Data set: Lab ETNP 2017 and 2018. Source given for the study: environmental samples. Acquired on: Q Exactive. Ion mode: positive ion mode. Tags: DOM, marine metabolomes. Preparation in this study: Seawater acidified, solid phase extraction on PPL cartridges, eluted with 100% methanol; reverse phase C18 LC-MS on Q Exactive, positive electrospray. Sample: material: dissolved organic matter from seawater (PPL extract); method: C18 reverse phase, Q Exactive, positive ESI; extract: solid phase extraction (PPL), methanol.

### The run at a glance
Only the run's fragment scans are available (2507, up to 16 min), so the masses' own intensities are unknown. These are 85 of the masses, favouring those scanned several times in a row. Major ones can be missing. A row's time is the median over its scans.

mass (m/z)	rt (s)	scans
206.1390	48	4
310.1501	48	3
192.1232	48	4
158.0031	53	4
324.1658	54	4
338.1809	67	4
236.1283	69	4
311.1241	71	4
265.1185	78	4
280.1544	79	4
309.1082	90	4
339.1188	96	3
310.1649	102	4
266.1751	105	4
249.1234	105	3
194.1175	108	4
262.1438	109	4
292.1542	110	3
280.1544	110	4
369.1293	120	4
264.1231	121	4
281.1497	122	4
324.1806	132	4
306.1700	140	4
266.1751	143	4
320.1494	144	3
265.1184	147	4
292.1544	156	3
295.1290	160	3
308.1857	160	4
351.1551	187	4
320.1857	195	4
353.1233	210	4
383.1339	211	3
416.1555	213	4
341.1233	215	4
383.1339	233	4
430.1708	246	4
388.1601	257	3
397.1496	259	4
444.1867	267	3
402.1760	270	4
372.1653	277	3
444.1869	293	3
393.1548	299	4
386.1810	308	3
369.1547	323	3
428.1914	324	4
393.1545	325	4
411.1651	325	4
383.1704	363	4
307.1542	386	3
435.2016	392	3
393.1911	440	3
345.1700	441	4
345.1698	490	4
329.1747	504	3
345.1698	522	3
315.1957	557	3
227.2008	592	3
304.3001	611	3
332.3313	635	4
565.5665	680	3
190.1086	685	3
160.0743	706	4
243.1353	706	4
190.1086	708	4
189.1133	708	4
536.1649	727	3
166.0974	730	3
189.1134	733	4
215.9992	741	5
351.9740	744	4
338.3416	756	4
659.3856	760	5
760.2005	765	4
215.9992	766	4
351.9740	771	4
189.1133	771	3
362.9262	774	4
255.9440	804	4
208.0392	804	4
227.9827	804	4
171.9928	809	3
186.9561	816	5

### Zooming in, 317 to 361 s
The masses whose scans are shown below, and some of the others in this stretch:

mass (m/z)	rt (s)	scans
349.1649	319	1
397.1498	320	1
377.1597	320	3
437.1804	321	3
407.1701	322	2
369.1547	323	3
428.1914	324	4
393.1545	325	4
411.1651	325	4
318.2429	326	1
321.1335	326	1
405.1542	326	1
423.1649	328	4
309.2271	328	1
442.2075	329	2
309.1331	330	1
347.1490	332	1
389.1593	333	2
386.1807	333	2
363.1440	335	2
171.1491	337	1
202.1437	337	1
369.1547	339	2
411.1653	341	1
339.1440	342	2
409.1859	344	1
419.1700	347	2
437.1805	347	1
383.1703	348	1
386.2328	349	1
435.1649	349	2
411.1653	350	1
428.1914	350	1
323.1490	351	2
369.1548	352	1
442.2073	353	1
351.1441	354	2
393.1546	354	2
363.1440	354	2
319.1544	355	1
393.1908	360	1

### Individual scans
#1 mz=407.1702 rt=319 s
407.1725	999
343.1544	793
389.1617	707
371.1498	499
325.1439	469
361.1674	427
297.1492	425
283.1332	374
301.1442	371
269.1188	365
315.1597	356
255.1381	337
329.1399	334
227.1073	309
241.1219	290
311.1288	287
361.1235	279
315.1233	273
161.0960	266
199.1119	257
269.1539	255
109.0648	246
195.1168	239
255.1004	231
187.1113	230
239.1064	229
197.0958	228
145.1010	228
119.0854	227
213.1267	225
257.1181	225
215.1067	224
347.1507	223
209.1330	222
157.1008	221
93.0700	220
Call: C21H27O8+; most likely C21H26O8 as [M+H]+. No structure assigned.
Assigned peaks:
- m/z 93.0700 C7H9+
- m/z 109.0648 C7H9O+
- m/z 119.0854 C9H11+
- m/z 145.1010 C11H13+
- m/z 157.1008 C12H13+
- m/z 161.0960 C11H13O+
- m/z 187.1113 C13H15O+
- m/z 195.1168 C15H15+
- m/z 197.0958 C14H13O+
- m/z 199.1119 C14H15O+
- m/z 209.1330 C16H17+ (C5H10O8 lost)
- m/z 213.1267 C15H17O+ (C6H10O7 lost)
- m/z 215.1067 C14H15O2+ (C7H12O6 lost)
- m/z 227.1073 C15H15O2+ (C6H12O6 lost)
- m/z 239.1064 C16H15O2+ (C5H12O6 lost)
- m/z 241.1219 C16H17O2+ (C5H10O6 lost)
- m/z 255.1381 C17H19O2+ (C4H8O6 lost)
- m/z 257.1181 C16H17O3+ (C5H10O5 lost)
- m/z 269.1539 C18H21O2+ (C3H6O6 lost)
- m/z 283.1332 C18H19O3+ (C3H8O5 lost)
- m/z 297.1492 C19H21O3+ (C2H6O5 lost)
- m/z 301.1442 C18H21O4+ (C3H6O4 lost)
- m/z 311.1288 C19H19O4+
- m/z 315.1233 C18H19O5+ (C3H8O3 lost)
- m/z 315.1597 C19H23O4+ (C2H4O4 lost)
- m/z 325.1439 C20H21O4+
- m/z 329.1399 C19H21O5+ (C2H6O3 lost)
- m/z 343.1544 C20H23O5+ (CH2O2 + H2O lost)
- m/z 371.1498 C21H23O6+ (2 H2O lost)
- m/z 407.1725 C21H27O8+ precursor

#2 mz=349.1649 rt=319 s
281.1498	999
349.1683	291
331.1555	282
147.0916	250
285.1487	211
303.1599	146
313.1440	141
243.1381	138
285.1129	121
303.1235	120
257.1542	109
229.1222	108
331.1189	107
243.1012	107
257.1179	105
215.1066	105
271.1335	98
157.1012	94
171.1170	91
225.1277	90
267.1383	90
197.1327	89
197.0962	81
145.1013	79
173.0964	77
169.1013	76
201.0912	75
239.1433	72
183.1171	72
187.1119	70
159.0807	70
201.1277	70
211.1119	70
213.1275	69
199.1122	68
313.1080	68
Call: C19H25O6+; most likely C19H24O6 as [M+H]+. No structure assigned.
Assigned peaks:
- m/z 145.1013 C11H13+
- m/z 157.1012 C12H13+ (C7H12O6 lost)
- m/z 159.0807 C11H11O+ (C8H14O5 lost)
- m/z 169.1013 C13H13+ (C6H12O6 lost)
- m/z 171.1170 C13H15+ (C6H10O6 lost)
- m/z 173.0964 C12H13O+ (C7H12O5 lost)
- m/z 183.1171 C14H15+ (C5H10O6 lost)
- m/z 187.1119 C13H15O+ (C6H10O5 lost)
- m/z 197.0962 C14H13O+ (C5H12O5 lost)
- m/z 197.1327 C15H17+ (C4H8O6 lost)
- m/z 199.1122 C14H15O+ (C5H10O5 lost)
- m/z 201.0912 C13H13O2+ (C6H12O4 lost)
- m/z 201.1277 C14H17O+ (C5H8O5 lost)
- m/z 211.1119 C15H15O+ (C4H10O5 lost)
- m/z 213.1275 C15H17O+ (C4H8O5 lost)
- m/z 215.1066 C14H15O2+ (C5H10O4 lost)
- m/z 225.1277 C16H17O+ (C3H8O5 lost)
- m/z 229.1222 C15H17O2+ (C4H8O4 lost)
- m/z 239.1433 C17H19O+ (C2H6O5 lost)
- m/z 243.1012 C15H15O3+ (C4H10O3 lost)
- m/z 243.1381 C16H19O2+ (C3H6O4 lost)
- m/z 257.1179 C16H17O3+ (C3H8O3 lost)
- m/z 257.1542 C17H21O2+ (C2H4O4 lost)
- m/z 267.1383 C18H19O2+
- m/z 271.1335 C17H19O3+ (C2H6O3 lost)
- m/z 285.1129 C17H17O4+
- m/z 285.1487 C18H21O3+ (CH2O2 + H2O lost)
- m/z 303.1235 C17H19O5+ (C2H6O lost)
- m/z 303.1599 C18H23O4+ (CH2O2 lost)
- m/z 313.1440 C19H21O4+ (2 H2O lost)
- m/z 331.1555 C19H23O5+ (H2O lost)
- m/z 349.1683 C19H25O6+ precursor

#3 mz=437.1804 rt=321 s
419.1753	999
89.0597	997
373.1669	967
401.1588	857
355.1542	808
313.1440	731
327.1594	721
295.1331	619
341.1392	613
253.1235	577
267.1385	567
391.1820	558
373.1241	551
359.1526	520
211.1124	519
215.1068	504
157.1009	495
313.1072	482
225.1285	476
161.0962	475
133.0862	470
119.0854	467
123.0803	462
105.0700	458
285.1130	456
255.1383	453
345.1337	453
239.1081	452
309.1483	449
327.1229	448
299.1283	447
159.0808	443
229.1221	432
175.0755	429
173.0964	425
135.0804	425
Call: C22H29O9+; most likely C22H28O9 as [M+H]+. No structure assigned. Class: Prenol lipids.
Assigned peaks:
- m/z 89.0597 C4H9O2+
- m/z 105.0700 C8H9+
- m/z 119.0854 C9H11+
- m/z 123.0803 C8H11O+
- m/z 133.0862 C6H13O3+
- m/z 135.0804 C9H11O+
- m/z 157.1009 C12H13+
- m/z 159.0808 C11H11O+
- m/z 161.0962 C11H13O+
- m/z 173.0964 C12H13O+
- m/z 175.0755 C11H11O2+
- m/z 211.1124 C15H15O+
- m/z 215.1068 C14H15O2+
- m/z 225.1285 C16H17O+
- m/z 229.1221 C15H17O2+
- m/z 253.1235 C17H17O2+ (C5H12O7 lost)
- m/z 255.1383 C17H19O2+ (C5H10O7 lost)
- m/z 267.1385 C18H19O2+ (C4H10O7 lost)
- m/z 285.1130 C17H17O4+ (C5H12O5 lost)
- m/z 295.1331 C19H19O3+
- m/z 299.1283 C18H19O4+ (C4H10O5 lost)
- m/z 309.1483 C20H21O3+
- m/z 313.1440 C19H21O4+ (C3H8O5 lost)
- m/z 327.1229 C19H19O5+
- m/z 327.1594 C20H23O4+ (C2H6O5 lost)
- m/z 341.1392 C20H21O5+
- m/z 345.1337 C19H21O6+ (C3H8O3 lost)
- m/z 355.1542 C21H23O5+
- m/z 401.1588 C22H25O7+ (2 H2O lost)

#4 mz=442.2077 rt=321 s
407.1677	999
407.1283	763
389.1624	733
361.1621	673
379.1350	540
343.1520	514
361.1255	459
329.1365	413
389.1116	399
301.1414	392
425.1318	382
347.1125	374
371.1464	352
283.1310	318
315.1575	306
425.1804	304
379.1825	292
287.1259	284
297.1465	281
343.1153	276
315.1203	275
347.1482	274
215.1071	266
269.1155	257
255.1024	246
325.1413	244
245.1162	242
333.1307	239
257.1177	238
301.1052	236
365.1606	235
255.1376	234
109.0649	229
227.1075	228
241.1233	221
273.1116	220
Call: The ion is C21H32NO9+. This scan alone may not settle the call.

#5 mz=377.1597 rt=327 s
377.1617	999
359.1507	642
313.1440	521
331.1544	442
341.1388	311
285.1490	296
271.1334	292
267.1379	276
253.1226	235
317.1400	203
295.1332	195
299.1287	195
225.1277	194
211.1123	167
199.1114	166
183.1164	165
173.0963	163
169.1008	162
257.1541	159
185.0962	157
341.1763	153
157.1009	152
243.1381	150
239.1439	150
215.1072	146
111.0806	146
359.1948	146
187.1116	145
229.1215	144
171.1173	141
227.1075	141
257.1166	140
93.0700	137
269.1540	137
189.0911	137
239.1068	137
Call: The ion is C20H25O7+.
Assigned peaks:
- m/z 93.0700 C7H9+
- m/z 111.0806 C7H11O+
- m/z 157.1009 C12H13+
- m/z 169.1008 C13H13+
- m/z 171.1173 C13H15+
- m/z 173.0963 C12H13O+
- m/z 183.1164 C14H15+ (C6H10O7 lost)
- m/z 185.0962 C13H13O+ (C7H12O6 lost)
- m/z 187.1116 C13H15O+ (C7H10O6 lost)
- m/z 189.0911 C12H13O2+ (C8H12O5 lost)
- m/z 199.1114 C14H15O+ (C6H10O6 lost)
- m/z 211.1123 C15H15O+ (C5H10O6 lost)
- m/z 215.1072 C14H15O2+ (C6H10O5 lost)
- m/z 225.1277 C16H17O+ (C4H8O6 lost)
- m/z 227.1075 C15H15O2+ (C5H10O5 lost)
- m/z 239.1068 C16H15O2+ (C4H10O5 lost)
- m/z 239.1439 C17H19O+ (C3H6O6 lost)
- m/z 243.1381 C16H19O2+ (C4H6O5 lost)
- m/z 253.1226 C17H17O2+ (C3H8O5 lost)
- m/z 257.1166 C16H17O3+ (C4H8O4 lost)
- m/z 257.1541 C17H21O2+ (C3H4O5 lost)
- m/z 267.1379 C18H19O2+ (C2H6O5 lost)
- m/z 269.1540 C18H21O2+ (C2H4O5 lost)
- m/z 271.1334 C17H19O3+ (C3H6O4 lost)
- m/z 285.1490 C18H21O3+ (C2H4O4 lost)
- m/z 295.1332 C19H19O3+
- m/z 299.1287 C18H19O4+ (C2H6O3 lost)
- m/z 313.1440 C19H21O4+ (CH2O2 + H2O lost)
- m/z 331.1544 C19H23O5+ (CH2O2 lost)
- m/z 341.1388 C20H21O5+ (2 H2O lost)
- m/z 377.1617 C20H25O7+ precursor

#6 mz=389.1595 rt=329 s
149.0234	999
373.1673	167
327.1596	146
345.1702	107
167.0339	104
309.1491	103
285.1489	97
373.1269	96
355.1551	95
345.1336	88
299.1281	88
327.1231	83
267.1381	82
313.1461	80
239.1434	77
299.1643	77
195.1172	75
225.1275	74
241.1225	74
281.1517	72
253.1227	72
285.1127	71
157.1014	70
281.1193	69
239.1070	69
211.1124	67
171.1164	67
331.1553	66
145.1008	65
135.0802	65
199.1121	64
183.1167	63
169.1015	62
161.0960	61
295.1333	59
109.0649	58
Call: Ion formula probably C21H25O7+. Another ion of the same compound would help confirm this.
Assigned peaks:
- m/z 109.0649 C7H9O+
- m/z 135.0802 C9H11O+
- m/z 145.1008 C11H13+
- m/z 149.0234 C8H5O3+
- m/z 157.1014 C12H13+
- m/z 161.0960 C11H13O+
- m/z 167.0339 C8H7O4+
- m/z 169.1015 C13H13+
- m/z 171.1164 C13H15+
- m/z 183.1167 C14H15+
- m/z 195.1172 C15H15+ (C6H10O7 lost)
- m/z 199.1121 C14H15O+ (C7H10O6 lost)
- m/z 211.1124 C15H15O+ (C6H10O6 lost)
- m/z 225.1275 C16H17O+ (C5H8O6 lost)
- m/z 239.1070 C16H15O2+ (C5H10O5 lost)
- m/z 239.1434 C17H19O+ (C4H6O6 lost)
- m/z 241.1225 C16H17O2+ (C5H8O5 lost)
- m/z 253.1227 C17H17O2+ (C4H8O5 lost)
- m/z 267.1381 C18H19O2+ (C3H6O5 lost)
- m/z 285.1127 C17H17O4+ (C4H8O3 lost)
- m/z 285.1489 C18H21O3+ (C3H4O4 lost)
- m/z 295.1333 C19H19O3+ (C2H6O4 lost)
- m/z 299.1281 C18H19O4+ (C3H6O3 lost)
- m/z 299.1643 C19H23O3+ (C2H2O4 lost)
- m/z 309.1491 C20H21O3+ (CH4O4 lost)
- m/z 327.1231 C19H19O5+ (C2H6O2 lost)
- m/z 327.1596 C20H23O4+ (CH2O3 lost)
- m/z 331.1553 C19H23O5+ (C2H2O2 lost)
- m/z 345.1336 C19H21O6+ (C2H4O lost)
- m/z 345.1702 C20H25O5+ (CO2 lost)

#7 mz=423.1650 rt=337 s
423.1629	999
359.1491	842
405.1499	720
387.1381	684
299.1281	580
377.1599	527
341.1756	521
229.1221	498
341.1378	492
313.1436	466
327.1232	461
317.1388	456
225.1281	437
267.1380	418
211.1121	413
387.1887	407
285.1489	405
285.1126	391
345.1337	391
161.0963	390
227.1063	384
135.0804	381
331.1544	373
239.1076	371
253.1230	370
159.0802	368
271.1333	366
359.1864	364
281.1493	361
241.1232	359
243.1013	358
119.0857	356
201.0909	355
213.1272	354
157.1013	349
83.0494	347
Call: C21H27O9+; most likely C21H26O9 as [M+H]+. No structure assigned. Class: Prenol lipids.
Assigned peaks:
- m/z 83.0494 C5H7O+
- m/z 119.0857 C9H11+
- m/z 135.0804 C9H11O+
- m/z 157.1013 C12H13+
- m/z 159.0802 C11H11O+
- m/z 161.0963 C11H13O+
- m/z 201.0909 C13H13O2+
- m/z 211.1121 C15H15O+
- m/z 213.1272 C15H17O+
- m/z 225.1281 C16H17O+ (C5H10O8 lost)
- m/z 227.1063 C15H15O2+ (C6H12O7 lost)
- m/z 229.1221 C15H17O2+ (C6H10O7 lost)
- m/z 239.1076 C16H15O2+ (C5H12O7 lost)
- m/z 241.1232 C16H17O2+ (C5H10O7 lost)
- m/z 243.1013 C15H15O3+ (C6H12O6 lost)
- m/z 253.1230 C17H17O2+ (C4H10O7 lost)
- m/z 267.1380 C18H19O2+ (C3H8O7 lost)
- m/z 271.1333 C17H19O3+ (C4H8O6 lost)
- m/z 285.1126 C17H17O4+ (C4H10O5 lost)
- m/z 285.1489 C18H21O3+ (C3H6O6 lost)
- m/z 299.1281 C18H19O4+ (C3H8O5 lost)
- m/z 313.1436 C19H21O4+ (C2H6O5 lost)
- m/z 317.1388 C18H21O5+ (C3H6O4 lost)
- m/z 327.1232 C19H19O5+
- m/z 331.1544 C19H23O5+ (C2H4O4 lost)
- m/z 341.1378 C20H21O5+
- m/z 345.1337 C19H21O6+ (C2H6O3 lost)
- m/z 359.1491 C20H23O6+ (CH2O2 + H2O lost)
- m/z 377.1599 C20H25O7+ (CH2O2 lost)
- m/z 423.1629 C21H27O9+ precursor

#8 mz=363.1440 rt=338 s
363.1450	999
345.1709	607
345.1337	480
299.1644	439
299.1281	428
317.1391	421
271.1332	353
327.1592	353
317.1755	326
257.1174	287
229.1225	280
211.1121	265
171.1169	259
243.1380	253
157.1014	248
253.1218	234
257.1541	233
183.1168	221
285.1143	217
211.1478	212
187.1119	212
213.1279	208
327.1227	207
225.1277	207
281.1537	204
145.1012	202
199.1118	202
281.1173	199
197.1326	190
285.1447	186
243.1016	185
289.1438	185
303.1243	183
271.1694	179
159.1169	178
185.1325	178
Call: C19H23O7+; most likely C19H22O7 as [M+H]+. No structure assigned.
Assigned peaks:
- m/z 145.1012 C11H13+
- m/z 157.1014 C12H13+
- m/z 159.1169 C12H15+
- m/z 171.1169 C13H15+ (C6H8O7 lost)
- m/z 183.1168 C14H15+ (C5H8O7 lost)
- m/z 185.1325 C14H17+ (C5H6O7 lost)
- m/z 187.1119 C13H15O+ (C6H8O6 lost)
- m/z 197.1326 C15H17+ (C4H6O7 lost)
- m/z 199.1118 C14H15O+ (C5H8O6 lost)
- m/z 211.1121 C15H15O+ (C4H8O6 lost)
- m/z 211.1478 C16H19+ (C3H4O7 lost)
- m/z 213.1279 C15H17O+ (C4H6O6 lost)
- m/z 225.1277 C16H17O+ (C3H6O6 lost)
- m/z 229.1225 C15H17O2+ (C4H6O5 lost)
- m/z 243.1016 C15H15O3+ (C4H8O4 lost)
- m/z 243.1380 C16H19O2+ (C3H4O5 lost)
- m/z 253.1218 C17H17O2+ (C2H6O5 lost)
- m/z 257.1174 C16H17O3+ (C3H6O4 lost)
- m/z 257.1541 C17H21O2+ (C2H2O5 lost)
- m/z 271.1332 C17H19O3+ (C2H4O4 lost)
- m/z 281.1173 C18H17O3+
- m/z 289.1438 C17H21O4+ (C2H2O3 lost)
- m/z 299.1281 C18H19O4+ (CH2O2 + H2O lost)
- m/z 317.1391 C18H21O5+ (CH2O2 lost)
- m/z 327.1227 C19H19O5+ (2 H2O lost)
- m/z 345.1337 C19H21O6+ (H2O lost)
- m/z 363.1450 C19H23O7+ precursor

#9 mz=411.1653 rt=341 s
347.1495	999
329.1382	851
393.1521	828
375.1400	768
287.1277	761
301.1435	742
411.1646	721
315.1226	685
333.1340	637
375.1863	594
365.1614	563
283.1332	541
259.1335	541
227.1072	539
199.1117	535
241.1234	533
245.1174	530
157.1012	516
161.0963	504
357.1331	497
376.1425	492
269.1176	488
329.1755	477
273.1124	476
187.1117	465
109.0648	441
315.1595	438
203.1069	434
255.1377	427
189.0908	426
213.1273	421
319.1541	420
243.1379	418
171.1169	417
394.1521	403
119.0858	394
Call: Likely Bruceine D, CC1=CC(=O)C(O)C2(C)C1CC1OC(=O)C(O)C3(O)C4(C)OCC13C2C(O)C4O or a close isomer (C20H26O9, [M+H]+).
Assigned peaks:
- m/z 109.0648 C7H9O+
- m/z 119.0858 C9H11+
- m/z 157.1012 C12H13+
- m/z 161.0963 C11H13O+
- m/z 171.1169 C13H15+
- m/z 187.1117 C13H15O+
- m/z 189.0908 C12H13O2+
- m/z 199.1117 C14H15O+
- m/z 203.1069 C13H15O2+
- m/z 213.1273 C15H17O+ (C5H10O8 lost)
- m/z 227.1072 C15H15O2+ (C5H12O7 lost)
- m/z 241.1234 C16H17O2+ (C4H10O7 lost)
- m/z 243.1379 C16H19O2+ (C4H8O7 lost)
- m/z 245.1174 C15H17O3+ (C5H10O6 lost)
- m/z 255.1377 C17H19O2+ (C3H8O7 lost)
- m/z 259.1335 C16H19O3+ (C4H8O6 lost)
- m/z 269.1176 C17H17O3+
- m/z 273.1124 C16H17O4+ (C4H10O5 lost)
- m/z 283.1332 C18H19O3+
- m/z 287.1277 C17H19O4+ (C3H8O5 lost)
- m/z 301.1435 C18H21O4+ (C2H6O5 lost)
- m/z 315.1226 C18H19O5+
- m/z 315.1595 C19H23O4+ (CH4O5 lost)
- m/z 319.1541 C18H23O5+ (C2H4O4 lost)
- m/z 329.1382 C19H21O5+
- m/z 333.1340 C18H21O6+ (C2H6O3 lost)
- m/z 347.1495 C19H23O6+ (CH2O2 + H2O lost)
- m/z 357.1331 C20H21O6+ (3 H2O lost)
- m/z 411.1646 C20H27O9+ precursor

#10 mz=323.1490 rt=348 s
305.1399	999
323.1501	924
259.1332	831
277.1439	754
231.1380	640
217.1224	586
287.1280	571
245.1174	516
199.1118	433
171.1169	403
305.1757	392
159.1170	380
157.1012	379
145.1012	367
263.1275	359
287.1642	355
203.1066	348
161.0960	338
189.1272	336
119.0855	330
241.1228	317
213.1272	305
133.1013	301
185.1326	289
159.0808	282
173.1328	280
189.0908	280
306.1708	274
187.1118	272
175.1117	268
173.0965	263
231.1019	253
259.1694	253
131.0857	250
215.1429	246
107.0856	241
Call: C17H23O6+; most likely C17H22O6 as [M+H]+. No structure assigned.
Assigned peaks:
- m/z 107.0856 C8H11+
- m/z 119.0855 C9H11+
- m/z 131.0857 C10H11+ (C7H12O6 lost)
- m/z 133.1013 C10H13+ (C7H10O6 lost)
- m/z 145.1012 C11H13+ (C6H10O6 lost)
- m/z 157.1012 C12H13+ (C5H10O6 lost)
- m/z 159.0808 C11H11O+ (C6H12O5 lost)
- m/z 159.1170 C12H15+ (C5H8O6 lost)
- m/z 161.0960 C11H13O+ (C6H10O5 lost)
- m/z 171.1169 C13H15+ (C4H8O6 lost)
- m/z 173.0965 C12H13O+ (C5H10O5 lost)
- m/z 173.1328 C13H17+ (C4H6O6 lost)
- m/z 175.1117 C12H15O+ (C5H8O5 lost)
- m/z 185.1326 C14H17+ (C3H6O6 lost)
- m/z 187.1118 C13H15O+ (C4H8O5 lost)
- m/z 189.0908 C12H13O2+ (C5H10O4 lost)
- m/z 189.1272 C13H17O+ (C4H6O5 lost)
- m/z 199.1118 C14H15O+ (C3H8O5 lost)
- m/z 203.1066 C13H15O2+ (C4H8O4 lost)
- m/z 213.1272 C15H17O+ (C2H6O5 lost)
- m/z 215.1429 C15H19O+ (C2H4O5 lost)
- m/z 217.1224 C14H17O2+ (C3H6O4 lost)
- m/z 231.1019 C14H15O3+ (C3H8O3 lost)
- m/z 231.1380 C15H19O2+ (C2H4O4 lost)
- m/z 241.1228 C16H17O2+
- m/z 245.1174 C15H17O3+ (C2H6O3 lost)
- m/z 259.1332 C16H19O3+ (CH2O2 + H2O lost)
- m/z 263.1275 C15H19O4+ (C2H4O2 lost)
- m/z 277.1439 C16H21O4+ (CH2O2 lost)
- m/z 287.1280 C17H19O4+ (2 H2O lost)
- m/z 323.1501 C17H23O6+ precursor

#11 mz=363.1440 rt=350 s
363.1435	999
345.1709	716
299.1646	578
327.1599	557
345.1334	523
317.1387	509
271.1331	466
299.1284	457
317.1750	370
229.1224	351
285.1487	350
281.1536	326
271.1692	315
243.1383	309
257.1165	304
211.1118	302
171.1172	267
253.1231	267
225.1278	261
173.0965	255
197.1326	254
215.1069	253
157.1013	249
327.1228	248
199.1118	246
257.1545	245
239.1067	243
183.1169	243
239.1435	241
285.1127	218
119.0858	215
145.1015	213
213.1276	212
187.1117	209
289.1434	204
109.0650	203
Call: C19H23O7+; most likely C19H22O7 as [M+H]+. No structure assigned.
Assigned peaks:
- m/z 109.0650 C7H9O+
- m/z 119.0858 C9H11+
- m/z 145.1015 C11H13+
- m/z 157.1013 C12H13+
- m/z 171.1172 C13H15+ (C6H8O7 lost)
- m/z 173.0965 C12H13O+ (C7H10O6 lost)
- m/z 183.1169 C14H15+ (C5H8O7 lost)
- m/z 187.1117 C13H15O+ (C6H8O6 lost)
- m/z 197.1326 C15H17+ (C4H6O7 lost)
- m/z 199.1118 C14H15O+ (C5H8O6 lost)
- m/z 211.1118 C15H15O+ (C4H8O6 lost)
- m/z 213.1276 C15H17O+ (C4H6O6 lost)
- m/z 215.1069 C14H15O2+ (C5H8O5 lost)
- m/z 225.1278 C16H17O+ (C3H6O6 lost)
- m/z 229.1224 C15H17O2+ (C4H6O5 lost)
- m/z 239.1067 C16H15O2+ (C3H8O5 lost)
- m/z 239.1435 C17H19O+ (C2H4O6 lost)
- m/z 243.1383 C16H19O2+ (C3H4O5 lost)
- m/z 253.1231 C17H17O2+ (C2H6O5 lost)
- m/z 257.1165 C16H17O3+ (C3H6O4 lost)
- m/z 257.1545 C17H21O2+ (C2H2O5 lost)
- m/z 271.1331 C17H19O3+ (C2H4O4 lost)
- m/z 285.1127 C17H17O4+ (C2H6O3 lost)
- m/z 285.1487 C18H21O3+ (CH2O4 lost)
- m/z 289.1434 C17H21O4+ (C2H2O3 lost)
- m/z 299.1284 C18H19O4+ (CH2O2 + H2O lost)
- m/z 317.1387 C18H21O5+ (CH2O2 lost)
- m/z 327.1228 C19H19O5+ (2 H2O lost)
- m/z 345.1334 C19H21O6+ (H2O lost)
- m/z 363.1435 C19H23O7+ precursor

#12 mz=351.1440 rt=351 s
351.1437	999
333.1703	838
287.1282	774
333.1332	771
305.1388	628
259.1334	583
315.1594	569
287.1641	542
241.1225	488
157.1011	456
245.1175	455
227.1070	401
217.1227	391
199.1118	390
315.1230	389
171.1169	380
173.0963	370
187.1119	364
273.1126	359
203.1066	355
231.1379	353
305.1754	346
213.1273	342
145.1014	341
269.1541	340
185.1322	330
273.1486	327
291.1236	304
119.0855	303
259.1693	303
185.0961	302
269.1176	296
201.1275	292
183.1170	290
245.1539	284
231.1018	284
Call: C18H23O7+; most likely C18H22O7 as [M+H]+. No structure assigned.
Assigned peaks:
- m/z 119.0855 C9H11+
- m/z 145.1014 C11H13+
- m/z 157.1011 C12H13+ (C6H10O7 lost)
- m/z 171.1169 C13H15+ (C5H8O7 lost)
- m/z 173.0963 C12H13O+ (C6H10O6 lost)
- m/z 183.1170 C14H15+ (C4H8O7 lost)
- m/z 185.0961 C13H13O+ (C5H10O6 lost)
- m/z 185.1322 C14H17+ (C4H6O7 lost)
- m/z 187.1119 C13H15O+ (C5H8O6 lost)
- m/z 199.1118 C14H15O+ (C4H8O6 lost)
- m/z 201.1275 C14H17O+ (C4H6O6 lost)
- m/z 203.1066 C13H15O2+ (C5H8O5 lost)
- m/z 213.1273 C15H17O+ (C3H6O6 lost)
- m/z 217.1227 C14H17O2+ (C4H6O5 lost)
- m/z 227.1070 C15H15O2+ (C3H8O5 lost)
- m/z 231.1018 C14H15O3+ (C4H8O4 lost)
- m/z 231.1379 C15H19O2+ (C3H4O5 lost)
- m/z 241.1225 C16H17O2+ (C2H6O5 lost)
- m/z 245.1175 C15H17O3+ (C3H6O4 lost)
- m/z 245.1539 C16H21O2+ (C2H2O5 lost)
- m/z 259.1334 C16H19O3+ (C2H4O4 lost)
- m/z 269.1176 C17H17O3+
- m/z 273.1126 C16H17O4+ (C2H6O3 lost)
- m/z 273.1486 C17H21O3+ (CH2O4 lost)
- m/z 287.1282 C17H19O4+ (CH2O2 + H2O lost)
- m/z 291.1236 C16H19O5+ (C2H4O2 lost)
- m/z 305.1388 C17H21O5+ (CH2O2 lost)
- m/z 315.1230 C18H19O5+ (2 H2O lost)
- m/z 333.1332 C18H21O6+ (H2O lost)
- m/z 351.1437 C18H23O7+ precursor

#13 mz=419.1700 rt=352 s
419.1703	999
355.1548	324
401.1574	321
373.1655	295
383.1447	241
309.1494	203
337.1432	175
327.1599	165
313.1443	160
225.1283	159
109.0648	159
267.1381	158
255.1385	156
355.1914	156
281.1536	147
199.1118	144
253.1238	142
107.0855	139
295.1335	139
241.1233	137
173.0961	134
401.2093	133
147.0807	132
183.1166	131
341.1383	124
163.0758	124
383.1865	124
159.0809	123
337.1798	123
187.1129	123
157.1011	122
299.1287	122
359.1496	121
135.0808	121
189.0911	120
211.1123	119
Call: Ion formula probably C22H27O8+.
Assigned peaks:
- m/z 107.0855 C8H11+
- m/z 109.0648 C7H9O+
- m/z 135.0808 C9H11O+
- m/z 147.0807 C10H11O+
- m/z 157.1011 C12H13+
- m/z 159.0809 C11H11O+
- m/z 163.0758 C10H11O2+
- m/z 173.0961 C12H13O+
- m/z 183.1166 C14H15+
- m/z 189.0911 C12H13O2+
- m/z 199.1118 C14H15O+
- m/z 211.1123 C15H15O+
- m/z 225.1283 C16H17O+ (C6H10O7 lost)
- m/z 241.1233 C16H17O2+ (C6H10O6 lost)
- m/z 255.1385 C17H19O2+ (C5H8O6 lost)
- m/z 267.1381 C18H19O2+ (C4H8O6 lost)
- m/z 281.1536 C19H21O2+ (C3H6O6 lost)
- m/z 295.1335 C19H19O3+ (C3H8O5 lost)
- m/z 299.1287 C18H19O4+ (C4H8O4 lost)
- m/z 309.1494 C20H21O3+ (C2H6O5 lost)
- m/z 313.1443 C19H21O4+ (C3H6O4 lost)
- m/z 327.1599 C20H23O4+ (C2H4O4 lost)
- m/z 337.1432 C21H21O4+
- m/z 341.1383 C20H21O5+ (C2H6O3 lost)
- m/z 355.1548 C21H23O5+ (CH2O2 + H2O lost)
- m/z 359.1496 C20H23O6+ (C2H4O2 lost)
- m/z 373.1655 C21H25O6+ (CH2O2 lost)
- m/z 419.1703 C22H27O8+ precursor

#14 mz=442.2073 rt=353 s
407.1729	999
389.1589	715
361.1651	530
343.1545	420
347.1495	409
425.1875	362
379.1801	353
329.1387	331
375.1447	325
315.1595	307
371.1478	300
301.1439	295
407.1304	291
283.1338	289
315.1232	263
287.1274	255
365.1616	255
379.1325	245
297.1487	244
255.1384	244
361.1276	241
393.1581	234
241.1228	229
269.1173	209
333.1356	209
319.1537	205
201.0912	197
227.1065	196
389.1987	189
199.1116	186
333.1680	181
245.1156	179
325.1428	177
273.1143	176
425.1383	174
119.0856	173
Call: C21H32NO9+; most likely C21H28O9 as [M+NH4]+. No structure assigned.
Assigned peaks:
- m/z 119.0856 C9H11+
- m/z 199.1116 C14H15O+
- m/z 201.0912 C13H13O2+
- m/z 227.1065 C15H15O2+
- m/z 241.1228 C16H17O2+
- m/z 283.1338 C18H19O3+
- m/z 297.1487 C19H21O3+
- m/z 301.1439 C18H21O4+
- m/z 315.1232 C18H19O5+
- m/z 315.1595 C19H23O4+
- m/z 319.1537 C18H23O5+ (C3H9NO4 lost)
- m/z 325.1428 C20H21O4+
- m/z 329.1387 C19H21O5+
- m/z 343.1545 C20H23O5+
- m/z 347.1495 C19H23O6+
- m/z 361.1276 C19H21O7+
- m/z 361.1651 C20H25O6+
- m/z 371.1478 C21H23O6+
- m/z 375.1447 C20H23O7+
- m/z 389.1589 C21H25O7+ (2 H2O + NH3 lost)

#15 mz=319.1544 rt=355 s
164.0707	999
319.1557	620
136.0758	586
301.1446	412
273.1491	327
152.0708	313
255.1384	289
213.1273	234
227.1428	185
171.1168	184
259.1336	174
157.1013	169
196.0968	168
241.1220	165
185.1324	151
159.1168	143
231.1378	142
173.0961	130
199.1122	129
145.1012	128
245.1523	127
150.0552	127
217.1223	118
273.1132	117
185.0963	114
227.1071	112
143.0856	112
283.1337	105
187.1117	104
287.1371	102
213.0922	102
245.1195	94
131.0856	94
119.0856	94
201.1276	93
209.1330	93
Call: C18H23O5+; most likely C18H22O5 as [M+H]+. No structure assigned.
Assigned peaks:
- m/z 119.0856 C9H11+
- m/z 131.0856 C10H11+ (C8H12O5 lost)
- m/z 143.0856 C11H11+ (C7H12O5 lost)
- m/z 145.1012 C11H13+ (C7H10O5 lost)
- m/z 157.1013 C12H13+ (C6H10O5 lost)
- m/z 159.1168 C12H15+ (C6H8O5 lost)
- m/z 171.1168 C13H15+ (C5H8O5 lost)
- m/z 173.0961 C12H13O+ (C6H10O4 lost)
- m/z 185.0963 C13H13O+ (C5H10O4 lost)
- m/z 185.1324 C14H17+ (C4H6O5 lost)
- m/z 187.1117 C13H15O+ (C5H8O4 lost)
- m/z 199.1122 C14H15O+ (C4H8O4 lost)
- m/z 201.1276 C14H17O+ (C4H6O4 lost)
- m/z 209.1330 C16H17+ (C2H6O5 lost)
- m/z 213.1273 C15H17O+ (C3H6O4 lost)
- m/z 217.1223 C14H17O2+ (C4H6O3 lost)
- m/z 227.1071 C15H15O2+ (C3H8O3 lost)
- m/z 227.1428 C16H19O+ (C2H4O4 lost)
- m/z 231.1378 C15H19O2+ (C3H4O3 lost)
- m/z 241.1220 C16H17O2+ (C2H6O3 lost)
- m/z 255.1384 C17H19O2+ (CH2O2 + H2O lost)
- m/z 259.1336 C16H19O3+ (C2H4O2 lost)
- m/z 273.1132 C16H17O4+ (C2H6O lost)
- m/z 273.1491 C17H21O3+ (CH2O2 lost)
- m/z 283.1337 C18H19O3+ (2 H2O lost)
- m/z 301.1446 C18H21O4+ (H2O lost)
- m/z 319.1557 C18H23O5+ precursor

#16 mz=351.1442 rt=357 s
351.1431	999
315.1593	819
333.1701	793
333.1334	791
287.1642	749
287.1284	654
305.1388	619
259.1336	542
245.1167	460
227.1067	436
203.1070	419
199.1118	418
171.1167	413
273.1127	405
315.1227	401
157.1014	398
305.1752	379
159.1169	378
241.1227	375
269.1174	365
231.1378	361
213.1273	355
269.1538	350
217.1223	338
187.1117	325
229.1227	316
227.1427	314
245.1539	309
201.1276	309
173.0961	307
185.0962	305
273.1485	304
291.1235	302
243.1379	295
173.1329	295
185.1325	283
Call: C18H23O7+; most likely C18H22O7 as [M+H]+. No structure assigned.
Assigned peaks:
- m/z 157.1014 C12H13+ (C6H10O7 lost)
- m/z 159.1169 C12H15+ (C6H8O7 lost)
- m/z 171.1167 C13H15+ (C5H8O7 lost)
- m/z 173.0961 C12H13O+ (C6H10O6 lost)
- m/z 173.1329 C13H17+ (C5H6O7 lost)
- m/z 185.0962 C13H13O+ (C5H10O6 lost)
- m/z 185.1325 C14H17+ (C4H6O7 lost)
- m/z 187.1117 C13H15O+ (C5H8O6 lost)
- m/z 199.1118 C14H15O+ (C4H8O6 lost)
- m/z 201.1276 C14H17O+ (C4H6O6 lost)
- m/z 203.1070 C13H15O2+ (C5H8O5 lost)
- m/z 213.1273 C15H17O+ (C3H6O6 lost)
- m/z 217.1223 C14H17O2+ (C4H6O5 lost)
- m/z 227.1067 C15H15O2+ (C3H8O5 lost)
- m/z 227.1427 C16H19O+ (C2H4O6 lost)
- m/z 229.1227 C15H17O2+ (C3H6O5 lost)
- m/z 231.1378 C15H19O2+ (C3H4O5 lost)
- m/z 241.1227 C16H17O2+ (C2H6O5 lost)
- m/z 243.1379 C16H19O2+ (C2H4O5 lost)
- m/z 245.1167 C15H17O3+ (C3H6O4 lost)
- m/z 245.1539 C16H21O2+ (C2H2O5 lost)
- m/z 259.1336 C16H19O3+ (C2H4O4 lost)
- m/z 269.1174 C17H17O3+
- m/z 273.1127 C16H17O4+ (C2H6O3 lost)
- m/z 273.1485 C17H21O3+ (CH2O4 lost)
- m/z 287.1284 C17H19O4+ (CH2O2 + H2O lost)
- m/z 291.1235 C16H19O5+ (C2H4O2 lost)
- m/z 305.1388 C17H21O5+ (CH2O2 lost)
- m/z 315.1227 C18H19O5+ (2 H2O lost)
- m/z 333.1334 C18H21O6+ (H2O lost)
- m/z 351.1431 C18H23O7+ precursor

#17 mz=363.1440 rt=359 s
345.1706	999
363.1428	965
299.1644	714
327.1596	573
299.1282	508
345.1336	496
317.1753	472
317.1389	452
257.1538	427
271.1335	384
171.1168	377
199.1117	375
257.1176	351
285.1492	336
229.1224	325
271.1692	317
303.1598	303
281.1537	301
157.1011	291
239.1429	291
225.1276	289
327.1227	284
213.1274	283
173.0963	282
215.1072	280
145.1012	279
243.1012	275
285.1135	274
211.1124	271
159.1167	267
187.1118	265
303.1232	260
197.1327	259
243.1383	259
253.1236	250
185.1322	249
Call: C19H23O7+; most likely C19H22O7 as [M+H]+. No structure assigned.
Assigned peaks:
- m/z 145.1012 C11H13+
- m/z 157.1011 C12H13+
- m/z 159.1167 C12H15+
- m/z 171.1168 C13H15+ (C6H8O7 lost)
- m/z 173.0963 C12H13O+ (C7H10O6 lost)
- m/z 185.1322 C14H17+ (C5H6O7 lost)
- m/z 187.1118 C13H15O+ (C6H8O6 lost)
- m/z 197.1327 C15H17+ (C4H6O7 lost)
- m/z 199.1117 C14H15O+ (C5H8O6 lost)
- m/z 211.1124 C15H15O+ (C4H8O6 lost)
- m/z 213.1274 C15H17O+ (C4H6O6 lost)
- m/z 215.1072 C14H15O2+ (C5H8O5 lost)
- m/z 225.1276 C16H17O+ (C3H6O6 lost)
- m/z 229.1224 C15H17O2+ (C4H6O5 lost)
- m/z 239.1429 C17H19O+ (C2H4O6 lost)
- m/z 243.1012 C15H15O3+ (C4H8O4 lost)
- m/z 243.1383 C16H19O2+ (C3H4O5 lost)
- m/z 257.1176 C16H17O3+ (C3H6O4 lost)
- m/z 257.1538 C17H21O2+ (C2H2O5 lost)
- m/z 271.1335 C17H19O3+ (C2H4O4 lost)
- m/z 285.1135 C17H17O4+ (C2H6O3 lost)
- m/z 285.1492 C18H21O3+ (CH2O4 lost)
- m/z 299.1282 C18H19O4+ (CH2O2 + H2O lost)
- m/z 303.1232 C17H19O5+ (C2H4O2 lost)
- m/z 317.1389 C18H21O5+ (CH2O2 lost)
- m/z 327.1227 C19H19O5+ (2 H2O lost)
- m/z 345.1336 C19H21O6+ (H2O lost)
- m/z 363.1428 C19H23O7+ precursor

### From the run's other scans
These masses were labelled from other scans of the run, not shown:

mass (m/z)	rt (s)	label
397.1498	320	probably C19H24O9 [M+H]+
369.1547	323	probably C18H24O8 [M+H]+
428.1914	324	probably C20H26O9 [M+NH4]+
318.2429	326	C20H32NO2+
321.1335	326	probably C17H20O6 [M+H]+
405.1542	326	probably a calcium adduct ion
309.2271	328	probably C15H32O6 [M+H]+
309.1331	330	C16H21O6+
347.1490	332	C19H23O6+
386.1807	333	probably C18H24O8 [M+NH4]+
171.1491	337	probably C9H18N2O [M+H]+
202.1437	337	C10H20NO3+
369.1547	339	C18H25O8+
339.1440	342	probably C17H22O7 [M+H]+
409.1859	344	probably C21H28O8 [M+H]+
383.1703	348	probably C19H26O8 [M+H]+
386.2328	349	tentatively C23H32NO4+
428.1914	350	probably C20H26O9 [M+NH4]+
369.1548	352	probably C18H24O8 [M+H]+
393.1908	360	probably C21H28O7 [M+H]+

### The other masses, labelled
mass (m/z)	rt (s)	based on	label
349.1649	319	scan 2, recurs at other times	probably C19H24O6 [M+H]+ (perhaps background, or a peak's tail)
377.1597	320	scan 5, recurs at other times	C20H25O7+ (perhaps background, or a peak's tail)
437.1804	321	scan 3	probably C22H28O9 [M+H]+
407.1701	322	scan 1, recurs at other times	probably C21H26O8 [M+H]+ (perhaps background, or a peak's tail)
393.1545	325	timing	probably [M+H-H2O]+ of the molecule that gives 428.1914 (C20H26O9)
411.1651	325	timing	probably [M+H]+ of the molecule that gives 428.1914 (C20H26O9)
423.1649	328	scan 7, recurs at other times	probably C21H26O9 [M+H]+ (perhaps background, or a peak's tail)
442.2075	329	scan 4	probably C21H32NO9+
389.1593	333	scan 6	tentatively C21H25O7+
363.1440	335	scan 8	probably C19H22O7 [M+H]+
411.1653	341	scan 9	likely Bruceine D or an isomer, C20H26O9 [M+H]+
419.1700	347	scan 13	tentatively C22H27O8+
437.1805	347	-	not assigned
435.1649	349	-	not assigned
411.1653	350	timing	probably [M+H]+ of the molecule that gives 428.1914 (C20H26O9)
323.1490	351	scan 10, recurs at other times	probably C17H22O6 [M+H]+ (perhaps background, or a peak's tail)
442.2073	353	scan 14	probably C21H28O9 [M+NH4]+
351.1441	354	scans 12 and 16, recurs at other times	probably C18H22O7 [M+H]+ (perhaps background, or a peak's tail)
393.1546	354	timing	probably [M+H-H2O]+ of the molecule that gives 428.1914 (C20H26O9)
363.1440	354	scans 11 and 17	probably C19H22O7 [M+H]+
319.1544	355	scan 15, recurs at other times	probably C18H22O5 [M+H]+ (perhaps background, or a peak's tail)

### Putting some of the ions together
- At 324 s, 3 masses probably come from one molecule, C20H26O9: 428.1914 [M+NH4]+, 411.1651 [M+H]+ and 393.1545 [M+H-H2O]+.
- At 350 s, 3 masses probably come from one molecule, C20H26O9: 428.1914 [M+NH4]+, 411.1653 [M+H]+ and 393.1546 [M+H-H2O]+.